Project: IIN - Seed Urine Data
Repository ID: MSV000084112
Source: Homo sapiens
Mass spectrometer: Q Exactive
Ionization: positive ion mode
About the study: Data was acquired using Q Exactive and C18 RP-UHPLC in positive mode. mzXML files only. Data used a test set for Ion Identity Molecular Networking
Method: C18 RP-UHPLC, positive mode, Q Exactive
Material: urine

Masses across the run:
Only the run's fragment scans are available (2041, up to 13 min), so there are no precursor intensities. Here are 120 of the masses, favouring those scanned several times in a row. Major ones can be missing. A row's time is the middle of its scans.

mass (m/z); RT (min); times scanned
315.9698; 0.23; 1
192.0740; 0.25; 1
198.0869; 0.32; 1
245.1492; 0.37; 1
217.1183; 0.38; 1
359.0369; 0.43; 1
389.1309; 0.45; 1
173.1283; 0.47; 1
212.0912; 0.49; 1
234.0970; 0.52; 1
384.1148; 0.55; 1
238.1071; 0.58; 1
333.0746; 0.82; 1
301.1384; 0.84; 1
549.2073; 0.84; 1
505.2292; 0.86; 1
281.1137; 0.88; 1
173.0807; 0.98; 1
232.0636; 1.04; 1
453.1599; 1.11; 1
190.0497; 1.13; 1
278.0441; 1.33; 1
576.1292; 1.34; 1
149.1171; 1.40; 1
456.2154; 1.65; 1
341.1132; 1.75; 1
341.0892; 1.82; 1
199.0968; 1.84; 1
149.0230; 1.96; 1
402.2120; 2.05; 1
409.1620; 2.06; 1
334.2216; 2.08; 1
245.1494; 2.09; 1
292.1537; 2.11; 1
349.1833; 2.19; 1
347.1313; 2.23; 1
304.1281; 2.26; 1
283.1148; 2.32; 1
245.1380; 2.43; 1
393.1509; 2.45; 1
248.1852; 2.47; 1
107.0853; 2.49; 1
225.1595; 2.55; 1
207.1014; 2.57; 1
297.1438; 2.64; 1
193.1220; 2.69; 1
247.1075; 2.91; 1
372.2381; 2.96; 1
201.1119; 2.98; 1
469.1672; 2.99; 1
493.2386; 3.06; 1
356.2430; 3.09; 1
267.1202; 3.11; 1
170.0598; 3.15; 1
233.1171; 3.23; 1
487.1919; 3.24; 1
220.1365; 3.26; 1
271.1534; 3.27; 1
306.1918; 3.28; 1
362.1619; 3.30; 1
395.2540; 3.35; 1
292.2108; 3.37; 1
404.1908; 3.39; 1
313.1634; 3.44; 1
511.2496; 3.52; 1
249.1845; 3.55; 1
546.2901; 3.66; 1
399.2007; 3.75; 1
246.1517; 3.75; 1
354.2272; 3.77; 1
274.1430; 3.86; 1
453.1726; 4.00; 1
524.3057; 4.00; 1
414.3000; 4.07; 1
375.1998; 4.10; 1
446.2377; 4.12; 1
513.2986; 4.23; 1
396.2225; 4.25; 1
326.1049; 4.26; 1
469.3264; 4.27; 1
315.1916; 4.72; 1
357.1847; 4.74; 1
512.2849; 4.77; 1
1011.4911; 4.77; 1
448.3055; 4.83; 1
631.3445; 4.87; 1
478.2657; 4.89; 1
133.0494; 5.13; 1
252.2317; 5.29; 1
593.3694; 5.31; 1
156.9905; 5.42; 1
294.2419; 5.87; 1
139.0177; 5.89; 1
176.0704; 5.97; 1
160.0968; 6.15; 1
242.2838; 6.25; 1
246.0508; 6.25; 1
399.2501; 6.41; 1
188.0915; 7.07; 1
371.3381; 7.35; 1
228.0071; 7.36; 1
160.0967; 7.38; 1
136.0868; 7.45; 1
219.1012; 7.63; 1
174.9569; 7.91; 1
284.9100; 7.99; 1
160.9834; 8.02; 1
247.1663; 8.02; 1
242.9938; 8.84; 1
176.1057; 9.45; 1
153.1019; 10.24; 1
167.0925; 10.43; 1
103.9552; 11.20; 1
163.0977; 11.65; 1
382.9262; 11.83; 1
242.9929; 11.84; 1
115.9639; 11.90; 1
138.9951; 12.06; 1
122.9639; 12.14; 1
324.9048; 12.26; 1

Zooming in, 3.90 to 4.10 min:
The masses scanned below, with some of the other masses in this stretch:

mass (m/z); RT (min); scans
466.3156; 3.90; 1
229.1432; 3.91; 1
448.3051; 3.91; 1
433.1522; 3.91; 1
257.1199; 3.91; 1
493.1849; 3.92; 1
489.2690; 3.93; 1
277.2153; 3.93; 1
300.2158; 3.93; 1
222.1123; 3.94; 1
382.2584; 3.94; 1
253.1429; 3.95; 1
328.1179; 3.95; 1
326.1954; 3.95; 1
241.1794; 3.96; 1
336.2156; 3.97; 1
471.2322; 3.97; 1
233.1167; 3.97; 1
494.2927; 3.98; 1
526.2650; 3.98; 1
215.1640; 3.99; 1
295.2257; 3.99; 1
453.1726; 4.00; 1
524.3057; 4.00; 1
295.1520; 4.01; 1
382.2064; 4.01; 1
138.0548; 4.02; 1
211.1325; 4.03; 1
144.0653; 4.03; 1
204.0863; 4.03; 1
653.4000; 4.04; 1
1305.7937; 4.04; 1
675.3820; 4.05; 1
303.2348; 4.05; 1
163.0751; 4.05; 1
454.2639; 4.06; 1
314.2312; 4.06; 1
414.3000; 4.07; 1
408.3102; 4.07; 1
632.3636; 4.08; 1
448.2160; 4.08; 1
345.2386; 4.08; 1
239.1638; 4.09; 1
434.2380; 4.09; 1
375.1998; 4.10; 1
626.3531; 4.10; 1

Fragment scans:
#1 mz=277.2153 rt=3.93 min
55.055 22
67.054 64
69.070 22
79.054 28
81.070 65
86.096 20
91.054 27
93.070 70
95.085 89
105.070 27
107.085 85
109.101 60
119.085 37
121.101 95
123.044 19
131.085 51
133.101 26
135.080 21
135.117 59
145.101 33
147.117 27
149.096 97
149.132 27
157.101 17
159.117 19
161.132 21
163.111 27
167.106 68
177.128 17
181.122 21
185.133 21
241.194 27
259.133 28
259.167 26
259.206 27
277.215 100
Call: Level 4: C18H29O2+.
Peak formulas, by exact mass: 277.215 C18H29O2+ (precursor); 259.206 C18H27O+ loss of H2O; 241.194 C18H25+ loss of 2 H2O; 181.122 C11H17O2+ loss of C7H12; 177.128 C12H17O+; 167.106 C10H15O2+; 163.111 C11H15O+; 161.132 C12H17+; 159.117 C12H15+; 149.132 C11H17+; 149.096 C10H13O+; 147.117 C11H15+; 145.101 C11H13+; 135.117 C10H15+; 135.080 C9H11O+; 133.101 C10H13+; 131.085 C10H11+; 123.044 C7H7O2+; 121.101 C9H13+; 119.085 C9H11+; 109.101 C8H13+; 107.085 C8H11+; 105.070 C8H9+; 95.085 C7H11+; 93.070 C7H9+; 91.054 C7H7+; 81.070 C6H9+; 79.054 C6H7+; 69.070 C5H9+; 67.054 C5H7+; 55.055 C4H7+

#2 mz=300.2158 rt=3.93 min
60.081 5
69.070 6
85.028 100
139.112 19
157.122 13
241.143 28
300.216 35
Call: acylcarnitine; CAR 9:1; C16H29NO4; [M+H]+.
Peak formulas, by exact mass: 300.216 C16H30NO4+ (precursor); 241.143 C13H21O4+ loss of C3H9N; 157.122 C9H17O2+; 139.112 C9H15O+; 85.028 C4H5O2+; 69.070 C5H9+; 60.081 C3H10N+

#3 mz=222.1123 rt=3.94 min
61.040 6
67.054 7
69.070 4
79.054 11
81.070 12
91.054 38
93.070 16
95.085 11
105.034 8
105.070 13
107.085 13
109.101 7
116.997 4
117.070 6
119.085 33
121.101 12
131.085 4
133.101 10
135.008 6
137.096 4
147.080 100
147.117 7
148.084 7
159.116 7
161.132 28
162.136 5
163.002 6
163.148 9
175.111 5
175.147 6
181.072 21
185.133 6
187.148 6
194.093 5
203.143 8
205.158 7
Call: Ion formula C12H16NO3+; adduct and structure open. Estimated probability 1.00. Class: Carboxylic acids and derivatives.
Peak formulas, by exact mass: 147.117 C11H15+ loss of CHNO3; 147.080 C10H11O+ loss of C2H5NO2; 137.096 C9H13O+ loss of C3H3NO2; 133.101 C10H13+ loss of C2H3NO3; 131.085 C10H11+ loss of C2H5NO3; 121.101 C9H13+; 119.085 C9H11+; 117.070 C9H9+; 109.101 C8H13+; 107.085 C8H11+; 105.070 C8H9+; 105.034 C7H5O+; 95.085 C7H11+; 93.070 C7H9+; 91.054 C7H7+; 81.070 C6H9+; 79.054 C6H7+; 67.054 C5H7+

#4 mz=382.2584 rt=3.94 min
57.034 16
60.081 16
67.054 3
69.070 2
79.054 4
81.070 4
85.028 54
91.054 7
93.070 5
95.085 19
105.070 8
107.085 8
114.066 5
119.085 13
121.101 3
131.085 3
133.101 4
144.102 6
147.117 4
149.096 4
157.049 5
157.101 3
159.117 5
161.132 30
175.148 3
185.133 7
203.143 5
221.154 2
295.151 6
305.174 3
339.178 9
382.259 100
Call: CAR 14:3;O, C21H35NO5, [M+H]+; acylcarnitine by its class-specific fragments. Only the carbons, unsaturation and extra oxygens of the chain are known.
Peak formulas, by exact mass: 382.259 C21H36NO5+ (precursor); 305.174 C18H25O4+; 221.154 C14H21O2+; 203.143 C14H19O+; 185.133 C14H17+; 175.148 C13H19+; 161.132 C12H17+; 159.117 C12H15+; 157.101 C12H13+; 157.049 C7H9O4+; 149.096 C10H13O+; 147.117 C11H15+; 144.102 C7H14NO2+; 133.101 C10H13+; 131.085 C10H11+; 121.101 C9H13+; 119.085 C9H11+; 107.085 C8H11+; 105.070 C8H9+; 95.085 C7H11+; 93.070 C7H9+; 91.054 C7H7+; 85.028 C4H5O2+; 81.070 C6H9+; 79.054 C6H7+; 69.070 C5H9+; 67.054 C5H7+; 60.081 C3H10N+; 57.034 C3H5O+

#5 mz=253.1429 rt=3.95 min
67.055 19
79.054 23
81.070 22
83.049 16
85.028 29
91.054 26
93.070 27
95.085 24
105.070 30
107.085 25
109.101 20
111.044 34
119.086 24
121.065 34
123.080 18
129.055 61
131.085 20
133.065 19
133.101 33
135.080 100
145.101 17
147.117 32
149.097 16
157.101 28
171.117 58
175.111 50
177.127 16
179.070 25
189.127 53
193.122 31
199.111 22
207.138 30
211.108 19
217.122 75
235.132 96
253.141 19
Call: Ion formula C14H21O4+; adduct and structure open. Estimated probability 1.00.
Peak formulas, by exact mass: 253.141 C14H21O4+ (precursor); 235.132 C14H19O3+ loss of H2O; 217.122 C14H17O2+ loss of 2 H2O; 207.138 C13H19O2+ loss of CH2O2; 199.111 C14H15O+ loss of 3 H2O; 193.122 C12H17O2+ loss of C2H4O2; 189.127 C13H17O+ loss of CH2O2 + H2O; 179.070 C10H11O3+ loss of C4H10O; 177.127 C12H17O+ loss of C2H4O3; 175.111 C12H15O+ loss of C2H6O3; 171.117 C13H15+; 157.101 C12H13+; 149.097 C10H13O+; 147.117 C11H15+; 145.101 C11H13+; 135.080 C9H11O+; 133.101 C10H13+; 133.065 C9H9O+; 131.085 C10H11+; 129.055 C6H9O3+; 123.080 C8H11O+; 121.065 C8H9O+; 119.086 C9H11+; 111.044 C6H7O2+; 109.101 C8H13+; 107.085 C8H11+; 105.070 C8H9+; 95.085 C7H11+; 93.070 C7H9+; 91.054 C7H7+; 85.028 C4H5O2+; 83.049 C5H7O+; 81.070 C6H9+; 79.054 C6H7+; 67.055 C5H7+

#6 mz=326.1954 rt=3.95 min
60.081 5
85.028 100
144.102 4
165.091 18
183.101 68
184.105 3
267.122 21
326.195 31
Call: [M+H]+ of CAR 10:3;O, C17H27NO5 (rule-based lipid annotation).
Peak formulas, by exact mass: 326.195 C17H28NO5+ (precursor); 267.122 C14H19O5+ loss of C3H9N; 183.101 C10H15O3+; 165.091 C10H13O2+; 85.028 C4H5O2+; 60.081 C3H10N+

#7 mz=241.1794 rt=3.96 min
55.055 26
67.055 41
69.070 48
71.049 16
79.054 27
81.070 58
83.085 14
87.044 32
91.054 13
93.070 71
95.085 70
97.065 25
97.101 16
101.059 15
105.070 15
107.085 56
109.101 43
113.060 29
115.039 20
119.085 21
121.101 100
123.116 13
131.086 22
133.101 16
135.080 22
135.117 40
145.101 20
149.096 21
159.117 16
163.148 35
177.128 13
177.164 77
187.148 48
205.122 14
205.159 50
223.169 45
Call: Ion formula C14H25O3+; adduct and structure open. Estimated probability 0.99.
Peak formulas, by exact mass: 223.169 C14H23O2+ loss of H2O; 205.159 C14H21O+ loss of 2 H2O; 187.148 C14H19+ loss of 3 H2O; 177.164 C13H21+ loss of CH2O2 + H2O; 177.128 C12H17O+; 163.148 C12H19+ loss of C2H6O3; 159.117 C12H15+; 145.101 C11H13+; 135.117 C10H15+; 131.086 C10H11+; 123.116 C9H15+; 121.101 C9H13+; 119.085 C9H11+; 115.039 C5H7O3+; 113.060 C6H9O2+; 109.101 C8H13+; 107.085 C8H11+; 105.070 C8H9+; 101.059 C5H9O2+; 97.101 C7H13+; 97.065 C6H9O+; 95.085 C7H11+; 93.070 C7H9+; 91.054 C7H7+; 87.044 C4H7O2+; 83.085 C6H11+; 81.070 C6H9+; 79.054 C6H7+; 71.049 C4H7O+; 69.070 C5H9+; 67.055 C5H7+; 55.055 C4H7+

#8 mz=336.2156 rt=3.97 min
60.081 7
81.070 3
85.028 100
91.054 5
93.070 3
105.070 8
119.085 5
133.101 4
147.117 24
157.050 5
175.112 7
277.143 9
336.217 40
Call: Ion formula C19H30NO4+; adduct and structure open. Estimated probability 1.00.
Peak formulas, by exact mass: 336.217 C19H30NO4+ (precursor); 277.143 C16H21O4+ loss of C3H9N; 175.112 C12H15O+; 157.050 C7H9O4+; 147.117 C11H15+; 119.085 C9H11+; 105.070 C8H9+; 91.054 C7H7+; 85.028 C4H5O2+; 60.081 C3H10N+

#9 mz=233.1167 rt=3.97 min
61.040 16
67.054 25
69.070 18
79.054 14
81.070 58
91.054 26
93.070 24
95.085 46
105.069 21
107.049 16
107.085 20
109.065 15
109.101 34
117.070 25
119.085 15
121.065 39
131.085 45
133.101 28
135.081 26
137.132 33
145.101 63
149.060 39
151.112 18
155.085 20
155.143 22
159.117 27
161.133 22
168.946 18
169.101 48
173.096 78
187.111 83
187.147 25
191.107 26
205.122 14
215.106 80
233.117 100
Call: Ion formula C14H17O3+; adduct and structure open. Estimated probability 1.00.
Peak formulas, by exact mass: 233.117 C14H17O3+ (precursor); 215.106 C14H15O2+ loss of H2O; 205.122 C13H17O2+ loss of CO; 191.107 C12H15O2+ loss of C2H2O; 187.111 C13H15O+ loss of CH2O2; 173.096 C12H13O+ loss of C2H4O2; 169.101 C13H13+ loss of CH2O2 + H2O; 161.133 C12H17+ loss of C2O3; 159.117 C12H15+ loss of C2H2O3; 155.085 C12H11+ loss of C2H6O3; 151.112 C10H15O+ loss of C4H2O2; 149.060 C9H9O2+ loss of C5H8O; 145.101 C11H13+ loss of C3H4O3; 135.081 C9H11O+ loss of C5H6O2; 133.101 C10H13+; 131.085 C10H11+; 121.065 C8H9O+; 119.085 C9H11+; 117.070 C9H9+; 109.101 C8H13+; 109.065 C7H9O+; 107.085 C8H11+; 107.049 C7H7O+; 105.069 C8H9+; 95.085 C7H11+; 93.070 C7H9+; 91.054 C7H7+; 81.070 C6H9+; 79.054 C6H7+; 69.070 C5H9+; 67.054 C5H7+

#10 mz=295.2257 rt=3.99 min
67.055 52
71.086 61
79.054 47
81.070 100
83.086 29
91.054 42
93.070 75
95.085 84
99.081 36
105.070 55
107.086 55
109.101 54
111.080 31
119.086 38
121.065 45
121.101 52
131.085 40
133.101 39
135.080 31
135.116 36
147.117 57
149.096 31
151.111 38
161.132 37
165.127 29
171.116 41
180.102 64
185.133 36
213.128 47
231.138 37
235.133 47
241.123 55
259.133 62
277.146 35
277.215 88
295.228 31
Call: Tentative: FA 18:3;O (C18H30O3, [M+H]+). The places of the oxygens and of any double bond are not determined.
Peak formulas, by exact mass: 295.228 C18H31O3+ (precursor); 277.215 C18H29O2+ loss of H2O; 165.127 C11H17O+; 161.132 C12H17+; 151.111 C10H15O+; 147.117 C11H15+; 135.116 C10H15+; 133.101 C10H13+; 131.085 C10H11+; 121.101 C9H13+; 119.086 C9H11+; 109.101 C8H13+; 107.086 C8H11+; 105.070 C8H9+; 99.081 C6H11O+; 95.085 C7H11+; 93.070 C7H9+; 91.054 C7H7+; 83.086 C6H11+; 81.070 C6H9+; 79.054 C6H7+; 71.086 C5H11+; 67.055 C5H7+

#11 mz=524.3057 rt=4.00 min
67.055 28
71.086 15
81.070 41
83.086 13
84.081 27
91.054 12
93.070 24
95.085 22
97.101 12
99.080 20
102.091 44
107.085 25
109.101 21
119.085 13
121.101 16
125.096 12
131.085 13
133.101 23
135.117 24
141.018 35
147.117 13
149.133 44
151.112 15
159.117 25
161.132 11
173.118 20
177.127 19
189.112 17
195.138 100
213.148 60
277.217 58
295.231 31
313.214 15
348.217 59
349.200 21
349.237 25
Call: Ion formula C24H46NO11+; adduct and structure open. Estimated probability 0.98. Class: Fatty Acyls.
Peak formulas, by exact mass: 349.237 C21H33O4+; 277.217 C18H29O2+; 213.148 C12H21O3+; 195.138 C12H19O2+; 189.112 C9H17O4+; 177.127 C12H17O+; 173.118 C9H17O3+; 161.132 C12H17+; 159.117 C12H15+; 151.112 C10H15O+; 149.133 C11H17+; 147.117 C11H15+; 141.018 C6H5O4+; 135.117 C10H15+; 133.101 C10H13+; 131.085 C10H11+; 125.096 C8H13O+; 121.101 C9H13+; 119.085 C9H11+; 109.101 C8H13+; 107.085 C8H11+; 99.080 C6H11O+; 97.101 C7H13+; 95.085 C7H11+; 93.070 C7H9+; 91.054 C7H7+; 83.086 C6H11+; 81.070 C6H9+; 71.086 C5H11+; 67.055 C5H7+

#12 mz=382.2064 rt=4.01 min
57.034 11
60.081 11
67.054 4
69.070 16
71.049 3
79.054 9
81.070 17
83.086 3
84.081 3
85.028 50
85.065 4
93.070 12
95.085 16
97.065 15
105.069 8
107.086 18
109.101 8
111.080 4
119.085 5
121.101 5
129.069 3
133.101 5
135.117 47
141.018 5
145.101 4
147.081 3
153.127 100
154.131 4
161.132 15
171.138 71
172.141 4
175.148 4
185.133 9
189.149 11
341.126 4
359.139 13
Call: Likely formula C16H28O9 ([M+NH4]+, ion C16H32NO9+). Estimated probability 0.97.
Peak formulas, by exact mass: 189.149 C10H21O3+; 185.133 C14H17+; 171.138 C10H19O2+; 161.132 C12H17+; 153.127 C10H17O+; 141.018 C6H5O4+; 135.117 C10H15+; 133.101 C10H13+; 121.101 C9H13+; 119.085 C9H11+; 109.101 C8H13+; 107.086 C8H11+; 105.069 C8H9+; 97.065 C6H9O+; 95.085 C7H11+; 93.070 C7H9+; 85.065 C5H9O+; 85.028 C4H5O2+; 81.070 C6H9+; 79.054 C6H7+; 69.070 C5H9+; 57.034 C3H5O+

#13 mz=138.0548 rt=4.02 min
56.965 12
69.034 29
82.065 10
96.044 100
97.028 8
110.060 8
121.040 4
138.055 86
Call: Ion formula C7H8NO2+; adduct and structure open. Estimated probability 1.00.
Peak formulas, by exact mass: 138.055 C7H8NO2+ (precursor); 110.060 C6H8NO+ loss of CO; 97.028 C5H5O2+ loss of C2H3N; 96.044 C5H6NO+ loss of C2H2O; 82.065 C5H8N+ loss of C2O2; 69.034 C4H5O+ loss of C3H3NO

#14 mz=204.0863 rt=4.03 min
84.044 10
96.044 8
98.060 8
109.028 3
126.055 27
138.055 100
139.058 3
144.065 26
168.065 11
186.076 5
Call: Ion formula C8H14NO5+; adduct and structure open. Estimated probability 1.00. Class: Organooxygen compounds.
Peak formulas, by exact mass: 186.076 C8H12NO4+ loss of H2O; 168.065 C8H10NO3+ loss of 2 H2O; 144.065 C6H10NO3+ loss of C2H4O2; 138.055 C7H8NO2+; 126.055 C6H8NO2+ loss of C2H6O3; 98.060 C5H8NO+; 96.044 C5H6NO+; 84.044 C4H6NO+

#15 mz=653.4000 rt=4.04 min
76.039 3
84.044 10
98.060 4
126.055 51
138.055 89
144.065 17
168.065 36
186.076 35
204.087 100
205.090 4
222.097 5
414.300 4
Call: Tentatively CC(=O)NC1C(OC2CCC3(C)C(C2)CC(O)C2C3CCC3(C)C(C(C)CCC(=O)NCC(=O)O)CCC23)OC(CO)C(O)C1O or a related isomer (C34H56N2O10, [M+H]+). Estimated probability 0.51.
Peak formulas, by exact mass: 414.300 C26H40NO3+; 222.097 C8H16NO6+; 204.087 C8H14NO5+; 186.076 C8H12NO4+; 168.065 C8H10NO3+; 144.065 C6H10NO3+; 138.055 C7H8NO2+; 126.055 C6H8NO2+; 84.044 C4H6NO+

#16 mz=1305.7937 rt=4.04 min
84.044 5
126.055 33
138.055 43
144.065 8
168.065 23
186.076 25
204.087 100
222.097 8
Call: Appears at about the same time as scan 15, and the two masses fit one molecule, C34H56N2O10, as [M+H]+ there and [2M+H]+ here. So this ion is probably C68H113N4O20+.
Peak formulas, by exact mass: 222.097 C8H16NO6+; 204.087 C8H14NO5+; 186.076 C8H12NO4+; 168.065 C8H10NO3+; 144.065 C6H10NO3+; 138.055 C7H8NO2+; 126.055 C6H8NO2+; 84.044 C4H6NO+

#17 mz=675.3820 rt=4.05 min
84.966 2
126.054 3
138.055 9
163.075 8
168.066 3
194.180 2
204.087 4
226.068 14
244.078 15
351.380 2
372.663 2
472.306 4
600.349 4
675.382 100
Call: Appears at about the same time as scan 15, and together they fit one molecule, C34H56N2O10, as [M+H]+ there and [M+Na]+ here. That would make the ion C34H56N2NaO10+.
Possible structures for C34H56N2O10 [M+Na]+ (probability): CC(=O)NC1C(OC2CCC3(C)C(C2)CC(O)C2C3CCC3(C)C(C(C)CCC(=O)NCC(=O)O)CCC23)OC(CO)C(O)C1O, p=0.34; CC(=O)NC1C(OC2CCC3(C)C(CCC4C3CC(O)C3(C)C(C(C)CCC(=O)NCC(=O)O)CCC43)C2)OC(CO)C(O)C1O, p=0.30; CC(=O)NC1C(OC2CC3CC(O)CCC3(C)C3CCC4(C)C(C(C)CCC(=O)NCC(=O)O)CCC4C23)OC(CO)C(O)C1O, p=0.09; something else, p=0.27
Peak formulas, by exact mass: 675.382 C34H56N2NaO10+ (precursor); 600.349 C32H51NNaO8+ loss of C2H5NO2; 472.306 C28H42NO5+; 244.078 C8H15NNaO6+; 226.068 C8H13NNaO5+; 204.087 C8H14NO5+; 168.066 C8H10NO3+; 163.075 C10H11O2+; 138.055 C7H8NO2+; 126.054 C6H8NO2+

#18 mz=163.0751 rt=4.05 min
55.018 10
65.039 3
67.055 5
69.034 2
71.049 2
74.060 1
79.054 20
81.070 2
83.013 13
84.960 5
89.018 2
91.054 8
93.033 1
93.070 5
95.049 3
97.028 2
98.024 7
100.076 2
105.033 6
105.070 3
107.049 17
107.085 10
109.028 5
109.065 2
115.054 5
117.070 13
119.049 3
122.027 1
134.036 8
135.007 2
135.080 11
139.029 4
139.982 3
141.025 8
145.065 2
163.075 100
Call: Ion formula C10H11O2+; adduct and structure open. Estimated probability 1.00.
Peak formulas, by exact mass: 163.075 C10H11O2+ (precursor); 145.065 C10H9O+ loss of H2O; 135.080 C9H11O+ loss of CO; 134.036 C8H6O2+•; 119.049 C8H7O+ loss of C2H4O; 117.070 C9H9+ loss of CH2O2; 115.054 C9H7+ loss of CH4O2; 109.065 C7H9O+ loss of C3H2O; 109.028 C6H5O2+ loss of C4H6; 107.085 C8H11+ loss of C2O2; 107.049 C7H7O+ loss of C3H4O; 105.070 C8H9+ loss of C2H2O2; 105.033 C7H5O+ loss of C3H6O; 97.028 C5H5O2+ loss of C5H6; 95.049 C6H7O+ loss of C4H4O; 93.070 C7H9+ loss of C3H2O2; 93.033 C6H5O+ loss of C4H6O; 91.054 C7H7+ loss of C3H4O2; 83.013 C4H3O2+ loss of C6H8; 81.070 C6H9+ loss of C4H2O2; 79.054 C6H7+ loss of C4H4O2; 71.049 C4H7O+ loss of C6H4O; 69.034 C4H5O+ loss of C6H6O; 67.055 C5H7+ loss of C5H4O2; 65.039 C5H5+ loss of C5H6O2; 55.018 C3H3O+

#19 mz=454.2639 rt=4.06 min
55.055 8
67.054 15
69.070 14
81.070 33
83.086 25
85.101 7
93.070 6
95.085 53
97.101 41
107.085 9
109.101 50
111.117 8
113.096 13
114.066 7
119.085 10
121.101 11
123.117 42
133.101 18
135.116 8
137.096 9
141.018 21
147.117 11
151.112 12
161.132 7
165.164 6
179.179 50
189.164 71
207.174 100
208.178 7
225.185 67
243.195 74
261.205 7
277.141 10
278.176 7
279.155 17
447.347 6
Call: Likely formula C20H36O10 ([M+NH4]+, ion C20H40NO10+). Estimated probability 0.99. Class: Fatty Acyls.
Peak formulas, by exact mass: 261.205 C14H29O4+; 243.195 C14H27O3+; 225.185 C14H25O2+; 207.174 C14H23O+; 189.164 C14H21+; 179.179 C13H23+; 165.164 C12H21+; 161.132 C12H17+; 151.112 C10H15O+; 147.117 C11H15+; 141.018 C6H5O4+; 137.096 C9H13O+; 135.116 C10H15+; 133.101 C10H13+; 123.117 C9H15+; 121.101 C9H13+; 119.085 C9H11+; 113.096 C7H13O+; 111.117 C8H15+; 109.101 C8H13+; 107.085 C8H11+; 97.101 C7H13+; 95.085 C7H11+; 93.070 C7H9+; 85.101 C6H13+; 83.086 C6H11+; 81.070 C6H9+; 69.070 C5H9+; 67.054 C5H7+; 55.055 C4H7+

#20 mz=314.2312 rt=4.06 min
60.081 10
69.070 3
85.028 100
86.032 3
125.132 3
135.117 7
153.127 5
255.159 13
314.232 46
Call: CAR 10:1, C17H31NO4, [M+H]+; acylcarnitine by its class-specific fragments.
Peak formulas, by exact mass: 314.232 C17H32NO4+ (precursor); 255.159 C14H23O4+ loss of C3H9N; 153.127 C10H17O+; 135.117 C10H15+; 85.028 C4H5O2+; 60.081 C3H10N+

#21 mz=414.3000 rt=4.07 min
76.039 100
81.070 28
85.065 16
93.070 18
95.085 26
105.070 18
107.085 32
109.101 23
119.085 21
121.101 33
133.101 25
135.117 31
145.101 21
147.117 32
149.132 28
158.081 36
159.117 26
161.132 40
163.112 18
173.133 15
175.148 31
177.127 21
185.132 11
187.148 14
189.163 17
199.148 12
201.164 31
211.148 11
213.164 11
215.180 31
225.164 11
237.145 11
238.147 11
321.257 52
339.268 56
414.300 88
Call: Ion formula C26H40NO3+; adduct and structure open. Estimated probability 1.00. Class: Steroids and steroid derivatives.
Peak formulas, by exact mass: 414.300 C26H40NO3+ (precursor); 339.268 C24H35O+ loss of C2H5NO2; 321.257 C24H33+ loss of C2H7NO3; 225.164 C17H21+; 215.180 C16H23+; 213.164 C16H21+; 211.148 C16H19+; 201.164 C15H21+; 199.148 C15H19+; 189.163 C14H21+; 187.148 C14H19+; 185.132 C14H17+; 177.127 C12H17O+; 175.148 C13H19+; 173.133 C13H17+; 163.112 C11H15O+; 161.132 C12H17+; 159.117 C12H15+; 158.081 C7H12NO3+; 149.132 C11H17+; 147.117 C11H15+; 145.101 C11H13+; 135.117 C10H15+; 133.101 C10H13+; 121.101 C9H13+; 119.085 C9H11+; 109.101 C8H13+; 107.085 C8H11+; 105.070 C8H9+; 95.085 C7H11+; 93.070 C7H9+; 85.065 C5H9O+; 81.070 C6H9+; 76.039 C2H6NO2+

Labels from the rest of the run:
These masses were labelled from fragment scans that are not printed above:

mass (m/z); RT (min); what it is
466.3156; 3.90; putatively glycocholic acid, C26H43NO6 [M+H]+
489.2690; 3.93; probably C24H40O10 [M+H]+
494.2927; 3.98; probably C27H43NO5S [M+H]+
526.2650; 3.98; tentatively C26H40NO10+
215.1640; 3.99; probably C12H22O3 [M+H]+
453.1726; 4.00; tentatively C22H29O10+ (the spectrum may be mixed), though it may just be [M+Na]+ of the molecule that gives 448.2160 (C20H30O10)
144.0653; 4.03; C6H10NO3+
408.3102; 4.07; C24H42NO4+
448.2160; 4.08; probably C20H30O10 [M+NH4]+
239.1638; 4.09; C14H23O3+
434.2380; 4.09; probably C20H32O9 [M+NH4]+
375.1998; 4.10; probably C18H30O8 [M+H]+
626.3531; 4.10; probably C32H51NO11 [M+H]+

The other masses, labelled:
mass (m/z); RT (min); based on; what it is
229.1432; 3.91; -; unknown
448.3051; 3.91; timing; probably [M+H-H2O]+ of the molecule that gives 466.3156 (putatively glycocholic acid)
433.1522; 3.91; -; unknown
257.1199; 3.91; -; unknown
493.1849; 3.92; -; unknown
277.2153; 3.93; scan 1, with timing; probably [M+H-H2O]+ of the molecule that gives 295.2257 (tentatively FA 18:3;O or an isomer)
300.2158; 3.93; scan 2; CAR 9:1, C16H29NO4 [M+H]+
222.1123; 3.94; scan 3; C12H16NO3+
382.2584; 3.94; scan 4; CAR 14:3;O, C21H35NO5 [M+H]+
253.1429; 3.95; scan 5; C14H21O4+
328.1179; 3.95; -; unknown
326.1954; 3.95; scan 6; CAR 10:3;O, C17H27NO5 [M+H]+
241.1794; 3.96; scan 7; C14H25O3+
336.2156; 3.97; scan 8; C19H30NO4+
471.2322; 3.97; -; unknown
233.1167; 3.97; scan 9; C14H17O3+
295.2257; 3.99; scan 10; tentatively FA 18:3;O or an isomer, C18H30O3 [M+H]+
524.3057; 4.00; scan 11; C24H46NO11+
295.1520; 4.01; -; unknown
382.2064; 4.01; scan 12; probably C16H28O9 [M+NH4]+
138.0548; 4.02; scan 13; C7H8NO2+
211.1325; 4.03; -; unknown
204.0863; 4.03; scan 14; C8H14NO5+
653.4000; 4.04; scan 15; tentatively CC(=O)NC1C(OC2CCC3(C)C(C2)CC(O)C2C3CCC3(C)C(C(C)CCC(=O)NCC(=O)O)CCC23)OC(CO)C(O)C1O or an isomer, C34H56N2O10 [M+H]+
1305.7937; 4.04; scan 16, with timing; probably [2M+H]+ of the molecule that gives 653.4000 (C34H56N2O10)
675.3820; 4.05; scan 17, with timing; probably [M+Na]+ of the molecule that gives 653.4000 (C34H56N2O10)
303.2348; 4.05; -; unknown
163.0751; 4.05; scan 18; C10H11O2+
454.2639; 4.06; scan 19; probably C20H36O10 [M+NH4]+
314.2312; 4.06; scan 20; CAR 10:1, C17H31NO4 [M+H]+
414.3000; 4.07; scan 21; C26H40NO3+
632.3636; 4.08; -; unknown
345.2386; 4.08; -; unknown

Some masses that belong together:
- At 3.90 min, 2 masses probably come from one molecule, putatively glycocholic acid (C26H43NO6): 466.3156 [M+H]+ and 448.3051 [M+H-H2O]+.
- At 3.99 min, 2 masses probably come from one molecule, tentatively FA 18:3;O or an isomer (C18H30O3): 295.2257 [M+H]+ and 277.2153 [M+H-H2O]+.
- At 4.04 min, 3 masses probably come from one molecule, tentatively CC(=O)NC1C(OC2CCC3(C)C(C2)CC(O)C2C3CCC3(C)C(C(C)CCC(=O)NCC(=O)O)CCC23)OC(CO)C(O)C1O or an isomer (C34H56N2O10): 653.4000 [M+H]+, 675.3820 [M+Na]+ and 1305.7937 [2M+H]+.